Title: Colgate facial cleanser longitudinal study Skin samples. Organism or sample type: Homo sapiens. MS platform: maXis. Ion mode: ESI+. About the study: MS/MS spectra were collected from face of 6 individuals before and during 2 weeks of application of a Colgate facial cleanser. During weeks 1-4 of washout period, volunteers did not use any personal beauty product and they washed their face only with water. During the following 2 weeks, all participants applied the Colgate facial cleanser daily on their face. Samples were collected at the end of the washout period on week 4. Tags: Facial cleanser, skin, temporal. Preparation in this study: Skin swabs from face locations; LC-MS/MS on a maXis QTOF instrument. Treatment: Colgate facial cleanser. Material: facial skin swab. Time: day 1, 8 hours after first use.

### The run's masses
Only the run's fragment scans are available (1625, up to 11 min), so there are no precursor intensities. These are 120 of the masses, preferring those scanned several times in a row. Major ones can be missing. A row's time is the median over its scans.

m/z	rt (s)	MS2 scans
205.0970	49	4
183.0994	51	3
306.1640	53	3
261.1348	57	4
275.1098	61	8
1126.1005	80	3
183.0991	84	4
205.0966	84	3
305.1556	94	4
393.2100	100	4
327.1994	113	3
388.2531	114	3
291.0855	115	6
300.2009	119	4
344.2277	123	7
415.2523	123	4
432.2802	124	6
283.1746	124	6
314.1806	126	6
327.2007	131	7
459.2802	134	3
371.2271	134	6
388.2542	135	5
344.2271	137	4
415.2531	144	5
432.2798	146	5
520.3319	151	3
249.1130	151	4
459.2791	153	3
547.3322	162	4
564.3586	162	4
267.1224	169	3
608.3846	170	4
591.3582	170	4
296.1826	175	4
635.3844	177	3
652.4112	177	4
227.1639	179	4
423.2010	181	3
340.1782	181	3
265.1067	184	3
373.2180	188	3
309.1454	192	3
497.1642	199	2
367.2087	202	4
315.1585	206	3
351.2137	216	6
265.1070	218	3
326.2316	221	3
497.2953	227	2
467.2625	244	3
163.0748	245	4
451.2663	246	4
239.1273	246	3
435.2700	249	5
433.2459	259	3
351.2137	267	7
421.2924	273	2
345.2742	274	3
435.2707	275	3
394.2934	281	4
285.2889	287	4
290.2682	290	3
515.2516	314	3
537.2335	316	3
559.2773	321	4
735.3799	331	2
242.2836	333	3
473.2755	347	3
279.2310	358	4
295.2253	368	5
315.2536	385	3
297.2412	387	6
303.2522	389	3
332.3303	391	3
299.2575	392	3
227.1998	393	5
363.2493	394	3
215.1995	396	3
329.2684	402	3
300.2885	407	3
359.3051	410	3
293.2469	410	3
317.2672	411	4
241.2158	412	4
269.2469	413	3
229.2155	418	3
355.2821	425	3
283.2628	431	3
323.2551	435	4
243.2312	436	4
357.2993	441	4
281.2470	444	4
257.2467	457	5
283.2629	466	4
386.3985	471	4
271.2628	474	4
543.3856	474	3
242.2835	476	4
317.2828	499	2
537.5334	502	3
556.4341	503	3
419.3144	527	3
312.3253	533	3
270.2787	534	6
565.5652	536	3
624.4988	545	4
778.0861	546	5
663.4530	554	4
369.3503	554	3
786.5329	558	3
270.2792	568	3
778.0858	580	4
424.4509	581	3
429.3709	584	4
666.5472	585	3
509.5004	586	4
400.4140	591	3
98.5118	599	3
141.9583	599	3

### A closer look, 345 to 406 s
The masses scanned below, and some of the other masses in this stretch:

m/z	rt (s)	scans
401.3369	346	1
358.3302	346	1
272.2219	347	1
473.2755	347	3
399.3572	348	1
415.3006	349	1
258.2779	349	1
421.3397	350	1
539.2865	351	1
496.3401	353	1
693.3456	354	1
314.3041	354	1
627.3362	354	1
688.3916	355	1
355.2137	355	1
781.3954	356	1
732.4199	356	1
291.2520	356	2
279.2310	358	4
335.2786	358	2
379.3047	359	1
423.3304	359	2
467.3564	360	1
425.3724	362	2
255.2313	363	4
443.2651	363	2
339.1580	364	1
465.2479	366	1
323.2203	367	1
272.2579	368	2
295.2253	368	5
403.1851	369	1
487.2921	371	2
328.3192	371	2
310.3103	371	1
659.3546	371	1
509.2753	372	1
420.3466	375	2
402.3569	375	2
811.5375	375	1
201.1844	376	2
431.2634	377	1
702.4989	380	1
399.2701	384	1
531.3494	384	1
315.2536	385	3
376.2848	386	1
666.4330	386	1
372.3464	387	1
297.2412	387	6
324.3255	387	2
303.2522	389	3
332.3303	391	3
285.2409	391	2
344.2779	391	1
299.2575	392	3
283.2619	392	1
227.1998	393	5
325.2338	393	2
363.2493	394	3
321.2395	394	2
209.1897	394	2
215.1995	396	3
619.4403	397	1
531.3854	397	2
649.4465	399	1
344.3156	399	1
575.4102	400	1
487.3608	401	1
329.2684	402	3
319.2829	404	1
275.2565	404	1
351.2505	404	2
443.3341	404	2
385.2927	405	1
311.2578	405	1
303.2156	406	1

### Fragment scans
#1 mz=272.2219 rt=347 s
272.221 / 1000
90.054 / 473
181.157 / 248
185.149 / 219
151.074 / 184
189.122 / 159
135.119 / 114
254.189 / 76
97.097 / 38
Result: Ion C15H30NO3+, likely [M+H]+ of C15H29NO3; structure open. (p = 0.94). Class: Carboxylic acids and derivatives.
Peaks: 90.054 = C3H8NO2+; 181.157 = C12H21O+; 272.221 = C15H30NO3+ precursor
Possible structures for C15H29NO3 [M+H]+ (probability): N-Dodecanoyl-N-methylglycine, CCCCCCCCCCCC(=O)N(C)CC(=O)O (19%); 2-(dodecanoylamino)propanoic acid, CCCCCCCCCCCC(=O)NC(C)C(=O)O (4%); other (77%)

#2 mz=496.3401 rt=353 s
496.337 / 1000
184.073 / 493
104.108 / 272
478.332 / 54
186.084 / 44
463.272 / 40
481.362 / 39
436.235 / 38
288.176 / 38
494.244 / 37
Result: [M+H]+ of LPC 16:0, C24H50NO7P (rule-based lipid annotation).
Peaks: 104.108 = C5H14NO+; 184.073 = C5H15NO4P+; 478.332 = C24H49NO6P+; 496.337 = C24H51NO7P+ precursor

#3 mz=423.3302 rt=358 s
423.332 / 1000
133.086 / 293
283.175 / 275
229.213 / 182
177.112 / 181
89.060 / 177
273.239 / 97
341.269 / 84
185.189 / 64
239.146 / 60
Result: Ion C22H47O7+, likely [M+H]+ of C22H46O7; structure open. (p = 0.95).
Peaks: 89.060 = C4H9O2+; 133.086 = C6H13O3+; 177.112 = C8H17O4+; 185.189 = C12H25O+; 283.175 = C12H27O7+; 341.269 = C20H37O4+; 423.332 = C22H47O7+ precursor
Possible structures for C22H46O7 [M+H]+ (probability): CCCCCCCCCCOCCOCCOCCOCCOCCOCCO (47%); CC(C)CCCCCCCOCCOCCOCCOCCOCCOCCO (4%); CCCCCC(CCC)COCCOCCOCCOCCOCCOCCO (4%); other (45%)

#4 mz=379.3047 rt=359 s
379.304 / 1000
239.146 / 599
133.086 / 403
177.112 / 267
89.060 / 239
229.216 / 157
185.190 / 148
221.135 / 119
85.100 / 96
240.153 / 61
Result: Ion C20H43O6+, likely [M+H]+ of C20H42O6; structure open. A better scan would help confirm this. (p = 0.86).
Peaks: 85.100 = C6H13+; 89.060 = C4H9O2+; 133.086 = C6H13O3+; 177.112 = C8H17O4+; 185.190 = C12H25O+; 229.216 = C14H29O2+; 379.304 = C20H43O6+ precursor
Possible structures for C20H42O6 [M+H]+ (probability): 2-[2-[2-[2-(2-decoxyethoxy)ethoxy]ethoxy]ethoxy]ethanol, CCCCCCCCCCOCCOCCOCCOCCOCCO (30%); CC(C)CCCCCCCOCCOCCOCCOCCOCCO (7%); CCCCCCC(C)CCOCCOCCOCCOCCOCCO (6%); other (57%)

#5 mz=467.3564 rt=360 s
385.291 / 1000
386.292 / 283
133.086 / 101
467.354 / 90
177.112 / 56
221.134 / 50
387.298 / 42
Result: Ion C24H51O8+, likely [M+H]+ of C24H50O8; structure open. A better scan would help confirm this. (p = 0.74).
Peaks: 133.086 = C6H13O3+; 177.112 = C8H17O4+; 385.291 = C22H41O5+; 467.354 = C24H51O8+ precursor
Possible structures for C24H50O8 [M+H]+ (probability): CCCCCCCCCCOCCOCCOCCOCCOCCOCCOCCO (15%); OCCOCCOCCOCCCCCCCCCCCCOCCOCCOCCO (4%); CCCCCCCCCCC(O)COCCOCCOCCOCCOCCOCCO (4%); CC(C)CCCCCCCOCCOCCOCCOCCOCCOCCOCCO (3%); OCCCCCCCCCCCCOCCOCCOCCOCCOCCOCCO (3%); other (71%)

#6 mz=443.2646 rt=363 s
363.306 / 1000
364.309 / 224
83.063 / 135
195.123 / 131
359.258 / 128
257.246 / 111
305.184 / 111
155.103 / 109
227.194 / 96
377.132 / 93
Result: Composition C20H43O8S+; not identified further. A better scan would help confirm this. Some main peaks are unassigned, so the spectrum may be mixed.

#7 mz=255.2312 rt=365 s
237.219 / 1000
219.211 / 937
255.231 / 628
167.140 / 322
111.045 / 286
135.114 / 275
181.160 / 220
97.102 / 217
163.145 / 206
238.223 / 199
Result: Composition C16H31O2+; not identified further. (p = 1.00).
Peaks: 97.102 = C7H13+; 219.211 = C16H27+; 237.219 = C16H29O+; 255.231 = C16H31O2+ precursor

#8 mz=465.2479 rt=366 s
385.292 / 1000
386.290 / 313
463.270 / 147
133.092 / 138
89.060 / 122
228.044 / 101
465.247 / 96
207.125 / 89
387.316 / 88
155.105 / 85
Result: Tentatively CCCCCCCCCCCCOCCOCCOCCOCCOS(=O)(=O)O or a related isomer (C20H42O8S, [M+Na]+). A better scan would help confirm this. (p = 0.60).
Peaks: 89.060 = C4H9O2+; 155.105 = C7H16NaO2+; 385.292 = C20H42NaO5+; 465.247 = C20H42NaO8S+ precursor

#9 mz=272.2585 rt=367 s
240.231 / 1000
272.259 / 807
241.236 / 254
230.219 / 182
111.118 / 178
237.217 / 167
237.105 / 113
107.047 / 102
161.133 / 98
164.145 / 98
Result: Ion C16H34NO2+, likely [M+H]+ of C16H33NO2; structure open. (p = 0.72).
Peaks: 111.118 = C8H15+; 240.231 = C15H30NO+; 272.259 = C16H34NO2+ precursor
Possible structures for C16H33NO2 [M+H]+ (probability): N-(3-methoxypropyl)dodecanamide, CCCCCCCCCCCC(=O)NCCCOC (12%); N-dodecyl-2,2-dimethoxyethanimine, CCCCCCCCCCCCN=CC(OC)OC (8%); other (80%)

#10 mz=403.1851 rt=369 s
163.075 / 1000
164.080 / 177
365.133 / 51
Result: Tentative composition C21H27N2O6+. (p = 0.73).
Peaks: 163.075 = C10H11O2+

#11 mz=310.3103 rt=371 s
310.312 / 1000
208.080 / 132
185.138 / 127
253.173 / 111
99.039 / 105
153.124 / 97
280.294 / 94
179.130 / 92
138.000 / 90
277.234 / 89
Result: Tentative composition C20H40NO+. A better scan would help confirm this.

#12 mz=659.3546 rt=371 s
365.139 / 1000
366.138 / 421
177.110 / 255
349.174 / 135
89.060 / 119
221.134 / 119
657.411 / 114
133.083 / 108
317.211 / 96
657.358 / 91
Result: By mass alone: 89.060 C4H9O2+.

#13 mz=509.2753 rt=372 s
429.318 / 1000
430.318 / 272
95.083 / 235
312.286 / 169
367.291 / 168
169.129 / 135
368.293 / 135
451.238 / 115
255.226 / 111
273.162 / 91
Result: Tentatively C12-alkyl-5-ethoxy-sulfate, CCCCCCCCCCCCOCCOCCOCCOCCOCCOS(=O)(=O)O or a related isomer (C22H46O9S, [M+Na]+). A better scan would help confirm this. (p = 0.61).
Peaks: 429.318 = C22H46NaO6+

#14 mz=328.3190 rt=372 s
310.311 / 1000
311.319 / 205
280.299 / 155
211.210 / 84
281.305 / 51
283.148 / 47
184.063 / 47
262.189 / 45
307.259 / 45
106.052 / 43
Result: Composition C20H42NO2+; not identified further. (p = 0.92).
Peaks: 280.299 = C19H38N+; 310.311 = C20H40NO+
Possible structures for C20H41NO2 [M+H]+ (probability): N,N-Dimethylsphingosine, CCCCCCCCCCCCCC=CC(O)C(CO)N(C)C (12%); 2-(methylamino)nonadec-4-ene-1,3-diol, CCCCCCCCCCCCCCC=CC(O)C(CO)NC (4%); other (84%)

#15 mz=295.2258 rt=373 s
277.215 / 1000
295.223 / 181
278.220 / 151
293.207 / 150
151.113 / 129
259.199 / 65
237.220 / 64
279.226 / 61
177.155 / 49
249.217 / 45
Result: Composition C18H31O3+; not identified further. (p = 1.00).
Peaks: 237.220 = C16H29O+; 277.215 = C18H29O2+; 295.223 = C18H31O3+ precursor

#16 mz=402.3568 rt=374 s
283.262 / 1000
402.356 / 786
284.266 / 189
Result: Likely 2-hexadecanoyloxyethyl-bis(2-hydroxyethyl)-methylazanium, CCCCCCCCCCCCCCCC(=O)OCC[N+](C)(CCO)CCO or a close isomer (C23H48NO4, [M]+). (p = 0.70).
Peaks: 283.262 = C18H35O2+; 402.356 = C23H48NO4+ precursor

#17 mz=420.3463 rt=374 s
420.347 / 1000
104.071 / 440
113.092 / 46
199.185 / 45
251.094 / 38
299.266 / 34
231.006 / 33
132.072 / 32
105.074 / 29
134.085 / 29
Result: Composition C26H46NO3+; not identified further. (p = 0.96).
Peaks: 104.071 = C4H10NO2+; 420.347 = C26H46NO3+ precursor

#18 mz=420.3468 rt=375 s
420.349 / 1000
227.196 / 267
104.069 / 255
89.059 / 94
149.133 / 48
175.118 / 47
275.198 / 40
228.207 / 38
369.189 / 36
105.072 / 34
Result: Tentative composition C26H46NO3+.

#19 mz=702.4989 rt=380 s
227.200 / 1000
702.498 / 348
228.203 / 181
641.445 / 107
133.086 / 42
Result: Likely CCCCCCCCCCCC(=O)OCCOCCOCCOCCOCCOCCOCCOCCOCCOCCOCCO or a close isomer (C34H68O13, [M+NH4]+). (p = 0.74). Class: Fatty Acyls.
Peaks: 133.086 = C6H13O3+; 227.200 = C14H27O2+; 641.445 = C32H65O12+; 702.498 = C34H72NO13+ precursor

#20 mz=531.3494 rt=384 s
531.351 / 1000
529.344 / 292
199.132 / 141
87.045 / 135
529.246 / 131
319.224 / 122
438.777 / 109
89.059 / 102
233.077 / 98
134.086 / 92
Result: Composition C26H52NaO9+; not identified further. Another ion of the same compound would help confirm this.

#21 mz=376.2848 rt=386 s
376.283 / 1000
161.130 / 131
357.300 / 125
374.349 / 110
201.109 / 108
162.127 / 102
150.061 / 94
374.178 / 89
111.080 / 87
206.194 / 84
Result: Tentative composition C23H38NO3+. A better scan would help confirm this.

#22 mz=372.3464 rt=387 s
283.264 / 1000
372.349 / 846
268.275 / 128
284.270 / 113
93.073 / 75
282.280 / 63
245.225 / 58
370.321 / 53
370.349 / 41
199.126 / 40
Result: Tentative composition C22H46NO3+. (p = 0.71).
Peaks: 282.280 = C18H36NO+; 283.264 = C18H35O2+; 372.349 = C22H46NO3+ precursor
Possible structures for C22H46NO3 [M]+ (probability): 2-hexadecanoyloxyethyl-(2-hydroxyethyl)-dimethylazanium, CCCCCCCCCCCCCCCC(=O)OCC[N+](C)(C)CCO (49%); other (51%)

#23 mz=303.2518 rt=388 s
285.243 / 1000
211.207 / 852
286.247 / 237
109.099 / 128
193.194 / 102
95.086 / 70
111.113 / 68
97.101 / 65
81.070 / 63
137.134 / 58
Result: C17H34O4, seen as [M+H]+: MG 14:0.
Peaks: 81.070 = C6H9+; 95.086 = C7H11+; 97.101 = C7H13+; 193.194 = C14H25+; 211.207 = C14H27O+; 285.243 = C17H33O3+

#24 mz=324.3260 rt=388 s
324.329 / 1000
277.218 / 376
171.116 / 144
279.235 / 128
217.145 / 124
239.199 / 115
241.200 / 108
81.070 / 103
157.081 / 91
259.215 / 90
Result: Tentative composition C21H42NO+. A better scan would help confirm this.

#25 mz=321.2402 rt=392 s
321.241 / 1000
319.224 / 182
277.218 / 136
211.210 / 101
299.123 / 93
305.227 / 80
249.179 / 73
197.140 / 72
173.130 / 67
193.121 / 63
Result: Tentative composition C20H33O3+. A better scan would help confirm this.

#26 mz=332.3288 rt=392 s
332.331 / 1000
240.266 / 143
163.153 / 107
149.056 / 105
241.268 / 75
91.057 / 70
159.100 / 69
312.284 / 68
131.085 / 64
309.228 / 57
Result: Tentative composition C23H42N+.

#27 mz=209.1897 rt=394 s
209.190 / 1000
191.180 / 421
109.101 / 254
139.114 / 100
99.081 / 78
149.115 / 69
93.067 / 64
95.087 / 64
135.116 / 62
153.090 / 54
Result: Composition C14H25O+; not identified further. (p = 1.00).
Peaks: 99.081 = C6H11O+; 109.101 = C8H13+; 135.116 = C10H15+; 191.180 = C14H23+; 209.190 = C14H25O+ precursor

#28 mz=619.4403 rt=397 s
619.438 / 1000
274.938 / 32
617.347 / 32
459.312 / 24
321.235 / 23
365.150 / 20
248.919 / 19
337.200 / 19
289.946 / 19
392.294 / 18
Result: Tentative composition C31H64NaO10+. Another ion of the same compound would help confirm this.

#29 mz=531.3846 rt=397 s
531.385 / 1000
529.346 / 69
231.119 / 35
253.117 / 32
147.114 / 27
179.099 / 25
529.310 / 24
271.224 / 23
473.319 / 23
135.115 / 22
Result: Tentative composition C27H56NaO8+. Another ion of the same compound would help confirm this.

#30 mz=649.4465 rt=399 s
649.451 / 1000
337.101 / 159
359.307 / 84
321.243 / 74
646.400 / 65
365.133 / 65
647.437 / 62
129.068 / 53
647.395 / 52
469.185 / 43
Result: Tentative composition C32H66NaO11+. Another ion of the same compound would help confirm this.

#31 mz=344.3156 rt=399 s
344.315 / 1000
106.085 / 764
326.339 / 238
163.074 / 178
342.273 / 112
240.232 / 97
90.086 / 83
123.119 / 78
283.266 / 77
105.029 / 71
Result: Ion C20H42NO3+, likely [M+H]+ of C20H41NO3; structure open. (p = 0.76).
Peaks: 106.085 = C4H12NO2+; 240.232 = C15H30NO+; 344.315 = C20H42NO3+ precursor

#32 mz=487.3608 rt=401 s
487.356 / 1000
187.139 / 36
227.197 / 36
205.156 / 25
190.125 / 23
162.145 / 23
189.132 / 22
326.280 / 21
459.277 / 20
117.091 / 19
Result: Tentative composition C25H52NaO7+. Another ion of the same compound would help confirm this.

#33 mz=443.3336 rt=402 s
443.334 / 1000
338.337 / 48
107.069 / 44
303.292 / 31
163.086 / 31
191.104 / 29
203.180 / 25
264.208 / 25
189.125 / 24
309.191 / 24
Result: Tentative composition C23H48NaO6+. Another ion of the same compound would help confirm this.

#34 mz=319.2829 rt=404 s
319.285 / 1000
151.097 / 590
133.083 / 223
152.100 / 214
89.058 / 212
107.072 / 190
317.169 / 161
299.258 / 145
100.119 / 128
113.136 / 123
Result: Ion C18H39O4+, likely [M+H]+ of C18H38O4; structure open.

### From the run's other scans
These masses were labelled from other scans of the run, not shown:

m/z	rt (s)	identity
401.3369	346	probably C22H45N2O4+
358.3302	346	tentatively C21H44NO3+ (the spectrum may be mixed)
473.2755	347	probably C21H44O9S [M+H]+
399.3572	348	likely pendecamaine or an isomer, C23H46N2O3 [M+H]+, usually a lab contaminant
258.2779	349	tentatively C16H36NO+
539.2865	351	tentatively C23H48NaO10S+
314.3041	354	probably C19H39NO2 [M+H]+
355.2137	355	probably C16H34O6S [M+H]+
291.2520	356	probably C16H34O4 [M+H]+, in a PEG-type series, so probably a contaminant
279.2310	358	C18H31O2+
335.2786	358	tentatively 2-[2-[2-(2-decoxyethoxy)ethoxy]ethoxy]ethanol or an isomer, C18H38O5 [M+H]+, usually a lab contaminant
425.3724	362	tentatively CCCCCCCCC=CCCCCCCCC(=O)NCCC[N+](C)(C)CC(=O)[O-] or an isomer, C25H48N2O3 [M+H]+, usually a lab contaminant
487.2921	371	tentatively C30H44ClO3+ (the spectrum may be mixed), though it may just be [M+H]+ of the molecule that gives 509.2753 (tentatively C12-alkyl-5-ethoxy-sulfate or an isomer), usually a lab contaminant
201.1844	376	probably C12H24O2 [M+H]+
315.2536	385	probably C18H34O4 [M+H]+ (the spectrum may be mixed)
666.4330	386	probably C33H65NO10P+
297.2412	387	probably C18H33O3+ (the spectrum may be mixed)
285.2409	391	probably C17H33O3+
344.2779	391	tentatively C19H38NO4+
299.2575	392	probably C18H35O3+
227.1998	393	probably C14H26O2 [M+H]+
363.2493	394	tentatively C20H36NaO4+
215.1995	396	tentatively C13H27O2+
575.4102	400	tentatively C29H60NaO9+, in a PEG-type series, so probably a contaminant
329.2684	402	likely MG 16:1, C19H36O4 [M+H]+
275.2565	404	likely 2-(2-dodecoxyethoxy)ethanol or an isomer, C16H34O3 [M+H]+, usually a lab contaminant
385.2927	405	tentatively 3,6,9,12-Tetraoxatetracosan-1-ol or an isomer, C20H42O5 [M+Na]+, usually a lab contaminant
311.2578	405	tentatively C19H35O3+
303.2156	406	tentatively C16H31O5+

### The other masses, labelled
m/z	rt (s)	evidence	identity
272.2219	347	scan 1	probably C15H29NO3 [M+H]+
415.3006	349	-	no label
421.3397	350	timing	probably [M+Na]+ of the molecule that gives 399.3572 (likely pendecamaine or an isomer), usually a lab contaminant
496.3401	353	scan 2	LPC 16:0, C24H50NO7P [M+H]+
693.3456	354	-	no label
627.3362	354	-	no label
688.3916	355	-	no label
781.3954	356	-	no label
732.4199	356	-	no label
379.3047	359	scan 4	probably C20H42O6 [M+H]+, in a PEG-type series, so probably a contaminant
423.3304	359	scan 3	probably C22H46O7 [M+H]+, in a PEG-type series, so probably a contaminant
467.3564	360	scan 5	probably C24H50O8 [M+H]+, in a PEG-type series, so probably a contaminant
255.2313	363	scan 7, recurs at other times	C16H31O2+ (perhaps background, or a peak's tail)
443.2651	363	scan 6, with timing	probably [M+H]+ of the molecule that gives 465.2479 (tentatively CCCCCCCCCCCCOCCOCCOCCOCCOS(=O)(=O)O or an isomer), usually a lab contaminant
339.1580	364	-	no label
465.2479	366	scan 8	tentatively CCCCCCCCCCCCOCCOCCOCCOCCOS(=O)(=O)O or an isomer, C20H42O8S [M+Na]+, usually a lab contaminant
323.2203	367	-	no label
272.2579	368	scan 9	probably C16H33NO2 [M+H]+
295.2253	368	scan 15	C18H31O3+
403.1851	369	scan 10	tentatively C21H27N2O6+
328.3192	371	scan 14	C20H42NO2+
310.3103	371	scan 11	tentatively C20H40NO+
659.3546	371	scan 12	no label
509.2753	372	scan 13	tentatively C12-alkyl-5-ethoxy-sulfate or an isomer, C22H46O9S [M+Na]+, usually a lab contaminant
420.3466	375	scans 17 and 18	C26H46NO3+
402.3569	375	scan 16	likely 2-hexadecanoyloxyethyl-bis(2-hydroxyethyl)-methylazanium or an isomer, C23H48NO4 [M]+, usually a lab contaminant
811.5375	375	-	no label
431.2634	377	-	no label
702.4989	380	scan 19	likely CCCCCCCCCCCC(=O)OCCOCCOCCOCCOCCOCCOCCOCCOCCOCCOCCO or an isomer, C34H68O13 [M+NH4]+, usually a lab contaminant
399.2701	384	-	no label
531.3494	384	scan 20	probably C26H52NaO9+
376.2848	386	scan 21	tentatively C23H38NO3+
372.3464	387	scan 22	tentatively C22H46NO3+
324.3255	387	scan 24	tentatively C21H42NO+
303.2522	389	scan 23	putatively MG 14:0, C17H34O4 [M+H]+
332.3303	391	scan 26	tentatively C23H42N+
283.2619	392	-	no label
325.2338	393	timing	probably [M+Na]+ of the molecule that gives 303.2522 (putatively MG 14:0)
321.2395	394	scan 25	tentatively C20H33O3+
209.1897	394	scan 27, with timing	probably [M+H-H2O]+ of the molecule that gives 227.1998 (C14H26O2)
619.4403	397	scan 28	tentatively C31H64NaO10+, in a PEG-type series, so probably a contaminant
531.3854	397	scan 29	tentatively C27H56NaO8+, in a PEG-type series, so probably a contaminant
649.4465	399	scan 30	tentatively C32H66NaO11+
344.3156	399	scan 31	probably C20H41NO3 [M+H]+
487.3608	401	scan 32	tentatively C25H52NaO7+, in a PEG-type series, so probably a contaminant
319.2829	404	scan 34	probably C18H38O4 [M+H]+
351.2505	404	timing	probably [M+Na]+ of the molecule that gives 329.2684 (likely MG 16:1)
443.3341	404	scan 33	tentatively C23H48NaO6+, in a PEG-type series, so probably a contaminant

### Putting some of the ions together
- At 348 s, 2 masses probably come from one molecule, likely pendecamaine or an isomer (C23H46N2O3), usually a lab contaminant: 399.3572 [M+H]+ and 421.3397 [M+Na]+.
- At 366 s, 2 masses probably come from one molecule, tentatively CCCCCCCCCCCCOCCOCCOCCOCCOS(=O)(=O)O or an isomer (C20H42O8S), usually a lab contaminant: 465.2479 [M+Na]+ and 443.2651 [M+H]+.
- At 389 s, 2 masses probably come from one molecule, putatively MG 14:0 (C17H34O4): 303.2522 [M+H]+ and 325.2338 [M+Na]+.
- At 393 s, 2 masses probably come from one molecule, C14H26O2: 227.1998 [M+H]+ and 209.1897 [M+H-H2O]+.
- At 402 s, 2 masses probably come from one molecule, likely MG 16:1 (C19H36O4): 329.2684 [M+H]+ and 351.2505 [M+Na]+.